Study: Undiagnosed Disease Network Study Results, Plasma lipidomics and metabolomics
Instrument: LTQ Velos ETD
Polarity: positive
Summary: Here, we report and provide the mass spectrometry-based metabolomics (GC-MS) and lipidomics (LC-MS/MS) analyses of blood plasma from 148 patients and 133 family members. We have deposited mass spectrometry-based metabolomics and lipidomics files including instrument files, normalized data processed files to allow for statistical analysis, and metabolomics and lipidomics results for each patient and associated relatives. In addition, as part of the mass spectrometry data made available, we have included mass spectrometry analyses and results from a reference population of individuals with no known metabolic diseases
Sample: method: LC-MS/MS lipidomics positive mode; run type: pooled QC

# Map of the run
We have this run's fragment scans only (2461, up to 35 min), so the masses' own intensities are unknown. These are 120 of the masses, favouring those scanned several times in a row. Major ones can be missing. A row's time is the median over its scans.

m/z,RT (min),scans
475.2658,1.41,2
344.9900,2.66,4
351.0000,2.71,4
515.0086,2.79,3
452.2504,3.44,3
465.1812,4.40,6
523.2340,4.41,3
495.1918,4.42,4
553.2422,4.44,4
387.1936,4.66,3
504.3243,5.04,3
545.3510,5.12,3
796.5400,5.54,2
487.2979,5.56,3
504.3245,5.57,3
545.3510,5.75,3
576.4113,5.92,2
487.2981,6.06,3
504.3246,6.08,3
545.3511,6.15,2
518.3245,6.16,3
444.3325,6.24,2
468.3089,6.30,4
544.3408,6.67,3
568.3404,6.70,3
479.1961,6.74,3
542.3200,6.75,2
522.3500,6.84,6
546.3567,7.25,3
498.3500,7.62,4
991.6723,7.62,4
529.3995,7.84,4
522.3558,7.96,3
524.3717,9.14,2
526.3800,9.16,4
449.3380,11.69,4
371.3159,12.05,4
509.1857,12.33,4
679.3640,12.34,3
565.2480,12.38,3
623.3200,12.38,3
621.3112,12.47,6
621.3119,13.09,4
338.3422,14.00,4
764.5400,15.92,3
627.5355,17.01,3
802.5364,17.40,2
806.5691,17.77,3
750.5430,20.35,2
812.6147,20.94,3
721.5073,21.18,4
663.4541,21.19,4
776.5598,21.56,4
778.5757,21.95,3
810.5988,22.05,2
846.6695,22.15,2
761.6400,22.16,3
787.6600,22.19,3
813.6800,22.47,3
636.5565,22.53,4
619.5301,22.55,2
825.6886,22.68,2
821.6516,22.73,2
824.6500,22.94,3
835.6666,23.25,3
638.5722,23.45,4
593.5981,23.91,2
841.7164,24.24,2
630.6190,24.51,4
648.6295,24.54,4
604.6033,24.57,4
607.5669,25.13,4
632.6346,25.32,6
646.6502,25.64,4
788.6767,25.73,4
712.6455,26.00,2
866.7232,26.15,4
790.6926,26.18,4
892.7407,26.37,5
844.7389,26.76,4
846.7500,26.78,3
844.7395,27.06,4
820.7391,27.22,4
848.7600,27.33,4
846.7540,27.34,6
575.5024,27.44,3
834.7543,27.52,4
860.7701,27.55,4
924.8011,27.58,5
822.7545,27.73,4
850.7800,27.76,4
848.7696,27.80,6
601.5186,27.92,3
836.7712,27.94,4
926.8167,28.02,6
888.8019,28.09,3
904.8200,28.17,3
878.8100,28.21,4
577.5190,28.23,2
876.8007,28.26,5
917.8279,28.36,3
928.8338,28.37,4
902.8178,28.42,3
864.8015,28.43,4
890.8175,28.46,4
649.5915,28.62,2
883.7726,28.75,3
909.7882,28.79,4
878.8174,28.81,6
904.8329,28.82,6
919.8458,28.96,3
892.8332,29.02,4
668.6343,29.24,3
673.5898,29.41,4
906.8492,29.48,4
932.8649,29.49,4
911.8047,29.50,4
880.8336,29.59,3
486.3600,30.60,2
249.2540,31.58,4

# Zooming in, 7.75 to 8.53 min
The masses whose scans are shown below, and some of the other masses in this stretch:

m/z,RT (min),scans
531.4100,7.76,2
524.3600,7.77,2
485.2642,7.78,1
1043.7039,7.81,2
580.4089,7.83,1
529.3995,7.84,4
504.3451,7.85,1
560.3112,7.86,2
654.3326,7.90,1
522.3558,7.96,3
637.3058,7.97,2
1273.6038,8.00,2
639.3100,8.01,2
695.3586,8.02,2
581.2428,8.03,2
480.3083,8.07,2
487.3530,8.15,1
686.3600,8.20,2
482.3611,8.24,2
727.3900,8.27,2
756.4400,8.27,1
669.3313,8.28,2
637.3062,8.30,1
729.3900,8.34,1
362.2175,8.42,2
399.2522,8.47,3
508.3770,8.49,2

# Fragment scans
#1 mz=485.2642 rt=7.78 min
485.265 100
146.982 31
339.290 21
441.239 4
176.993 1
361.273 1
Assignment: Likely formula C23H43O7P ([M+Na]+, ion C23H43NaO7P+). Confidence 0.95. Likely class: Glycerophospholipids.
Peak assignments:
- 146.982 = C2H5NaO4P+
- 339.290 = C21H39O3+
- 485.265 = precursor
Candidates for C23H43O7P [M+Na]+, with the chance of each:
- 0.17 CCCCCCCCC=CCCCCCCCC(=O)OCC(O)COP1(=O)OCCO1 (in silico)
- 0.03 C=COP(=O)(O)OCC(O)COC(=O)CCCCCCCC=CCCCCCCCC (in silico)
- 0.80 none of these

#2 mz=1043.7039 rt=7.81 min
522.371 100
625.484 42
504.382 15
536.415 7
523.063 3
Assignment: Best ion formula, uncertain: C52H105N2O14P2+. A better scan would help confirm this. Some main peaks are unassigned, so the spectrum may be mixed.

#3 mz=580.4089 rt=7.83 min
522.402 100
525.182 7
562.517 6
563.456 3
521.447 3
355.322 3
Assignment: Best ion formula, uncertain: C28H59N3O7P+. A better scan would help confirm this. Confidence 0.72.
Peak assignments:
- 522.402 = C26H57N3O5P+ loss of C2H2O2

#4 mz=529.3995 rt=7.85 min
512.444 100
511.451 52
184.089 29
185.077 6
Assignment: Best ion formula, uncertain: C32H53N2O4+. A better scan would help confirm this. Some main peaks are unassigned, so the spectrum may be mixed.

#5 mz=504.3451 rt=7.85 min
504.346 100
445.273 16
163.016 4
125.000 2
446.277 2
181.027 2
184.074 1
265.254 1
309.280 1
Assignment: The ion is C26H51NO6P+. Confidence 0.98.
Peak assignments:
- 125.000 = C2H6O4P+
- 163.016 = C5H8O4P+
- 181.027 = C5H10O5P+
- 184.074 = C5H15NO4P+
- 265.254 = C18H33O+
- 445.273 = C23H42O6P+ loss of C3H9N
- 504.346 = precursor

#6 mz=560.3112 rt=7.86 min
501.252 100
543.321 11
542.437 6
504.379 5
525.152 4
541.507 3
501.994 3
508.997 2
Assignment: The ion is C26H52KNO7P+. A better scan would help confirm this. Some main peaks are unassigned, so the spectrum may be mixed.

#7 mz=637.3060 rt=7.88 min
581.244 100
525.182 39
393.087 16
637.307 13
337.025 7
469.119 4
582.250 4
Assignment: Best ion formula, uncertain: C33H51O8P2+. Another ion of the same compound would help confirm this. Confidence 0.65.
Peak assignments:
- 337.025 = C11H15O8P2+
- 393.087 = C15H23O8P2+
- 469.119 = C21H27O8P2+
- 525.182 = C25H35O8P2+
- 581.244 = C29H43O8P2+ loss of C4H8
- 637.307 = precursor

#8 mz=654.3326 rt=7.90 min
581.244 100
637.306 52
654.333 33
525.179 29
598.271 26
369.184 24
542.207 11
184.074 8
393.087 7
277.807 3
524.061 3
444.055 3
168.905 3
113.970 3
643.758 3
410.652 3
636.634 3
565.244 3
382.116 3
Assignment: Best ion formula, uncertain: C33H54NO8P2+. Confidence 0.58.
Peak assignments:
- 184.074 = C5H15NO4P+
- 369.184 = C19H30O5P+
- 393.087 = C15H23O8P2+
- 525.179 = C25H35O8P2+
- 542.207 = C25H38NO8P2+
- 581.244 = C29H43O8P2+ loss of C4H11N
- 598.271 = C29H46NO8P2+ loss of C4H8
- 637.306 = C33H51O8P2+ loss of NH3
- 654.333 = precursor

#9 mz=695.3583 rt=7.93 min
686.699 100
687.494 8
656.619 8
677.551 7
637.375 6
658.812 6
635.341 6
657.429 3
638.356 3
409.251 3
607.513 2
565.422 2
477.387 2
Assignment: Best ion formula, uncertain: C35H57N2O8P2+. Another ion of the same compound would help confirm this. Some main peaks are unassigned, so the spectrum may be mixed.

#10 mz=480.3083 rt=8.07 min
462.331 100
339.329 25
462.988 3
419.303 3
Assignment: Best ion formula, uncertain: C23H47NO7P+. A better scan would help confirm this. Some main peaks are unassigned, so the spectrum may be mixed.

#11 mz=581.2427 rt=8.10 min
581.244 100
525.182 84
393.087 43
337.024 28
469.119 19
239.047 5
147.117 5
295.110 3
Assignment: Losses from the precursor: C4H8 to 525.182. Low-mass fragments fit 147.117 C11H15+. Ranked ion formulas (unconfirmed): C29H43O8P2+, score 0.19. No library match.

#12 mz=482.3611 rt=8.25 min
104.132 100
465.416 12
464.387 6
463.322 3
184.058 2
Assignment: The ion is C24H53NO6P+. A better scan would help confirm this.

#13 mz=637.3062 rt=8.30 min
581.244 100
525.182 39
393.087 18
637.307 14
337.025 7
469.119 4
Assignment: Losses from the precursor: C4H8 to 581.244. Ranked ion formulas (unconfirmed): C27H50NaO15+, score 0.32. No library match.

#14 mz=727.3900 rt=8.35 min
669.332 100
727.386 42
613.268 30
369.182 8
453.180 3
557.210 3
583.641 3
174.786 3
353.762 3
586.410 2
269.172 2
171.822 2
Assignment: Ranked ion formulas (unconfirmed): C32H59N2O16+, score 0.10. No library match.

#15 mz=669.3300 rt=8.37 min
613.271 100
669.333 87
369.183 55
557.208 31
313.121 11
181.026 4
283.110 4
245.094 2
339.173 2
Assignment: Ranked ion formulas (unconfirmed): C41H46N2NaO5+, score 0.39. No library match.

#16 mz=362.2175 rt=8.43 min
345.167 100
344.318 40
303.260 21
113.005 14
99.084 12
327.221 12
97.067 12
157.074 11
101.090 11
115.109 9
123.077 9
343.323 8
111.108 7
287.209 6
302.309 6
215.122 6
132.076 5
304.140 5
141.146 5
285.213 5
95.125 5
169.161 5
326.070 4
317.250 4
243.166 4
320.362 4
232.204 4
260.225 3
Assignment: The ion is C17H32NO7+. A better scan would help confirm this.

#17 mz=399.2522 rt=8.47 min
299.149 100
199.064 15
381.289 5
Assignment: The ion is C18H40O7P+. A better scan would help confirm this. Some main peaks are unassigned, so the spectrum may be mixed.

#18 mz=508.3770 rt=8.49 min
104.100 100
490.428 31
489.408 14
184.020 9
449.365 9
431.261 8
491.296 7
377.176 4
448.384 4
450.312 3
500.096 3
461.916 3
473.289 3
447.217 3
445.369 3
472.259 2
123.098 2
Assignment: Best ion formula, uncertain: C26H55NO6P+. A better scan would help confirm this.

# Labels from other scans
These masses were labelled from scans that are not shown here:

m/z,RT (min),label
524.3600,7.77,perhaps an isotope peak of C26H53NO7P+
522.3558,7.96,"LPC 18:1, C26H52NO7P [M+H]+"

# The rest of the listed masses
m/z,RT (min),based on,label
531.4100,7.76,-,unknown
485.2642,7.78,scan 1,probably C23H43O7P [M+Na]+
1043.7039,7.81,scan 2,tentatively C52H105N2O14P2+ (the spectrum may be mixed)
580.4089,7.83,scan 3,tentatively C28H59N3O7P+
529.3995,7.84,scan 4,tentatively C32H53N2O4+ (the spectrum may be mixed)
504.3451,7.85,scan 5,C26H51NO6P+
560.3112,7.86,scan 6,probably C26H52KNO7P+ (the spectrum may be mixed)
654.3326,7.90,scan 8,tentatively C33H54NO8P2+
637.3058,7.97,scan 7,tentatively C33H51O8P2+
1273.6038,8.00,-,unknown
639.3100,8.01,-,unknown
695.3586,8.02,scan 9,tentatively C35H57N2O8P2+ (the spectrum may be mixed)
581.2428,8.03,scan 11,unknown
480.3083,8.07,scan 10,tentatively C23H47NO7P+ (the spectrum may be mixed)
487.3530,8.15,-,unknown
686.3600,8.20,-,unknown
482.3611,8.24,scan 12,probably C24H53NO6P+
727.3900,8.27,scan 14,unknown
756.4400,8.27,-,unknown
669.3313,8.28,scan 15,unknown
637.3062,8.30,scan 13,unknown
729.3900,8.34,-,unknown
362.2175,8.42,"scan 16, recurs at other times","probably C17H32NO7+ (perhaps background, or a peak's tail)"
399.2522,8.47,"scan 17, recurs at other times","probably C18H40O7P+ (the spectrum may be mixed) (perhaps background, or a peak's tail)"
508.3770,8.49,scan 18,tentatively C26H55NO6P+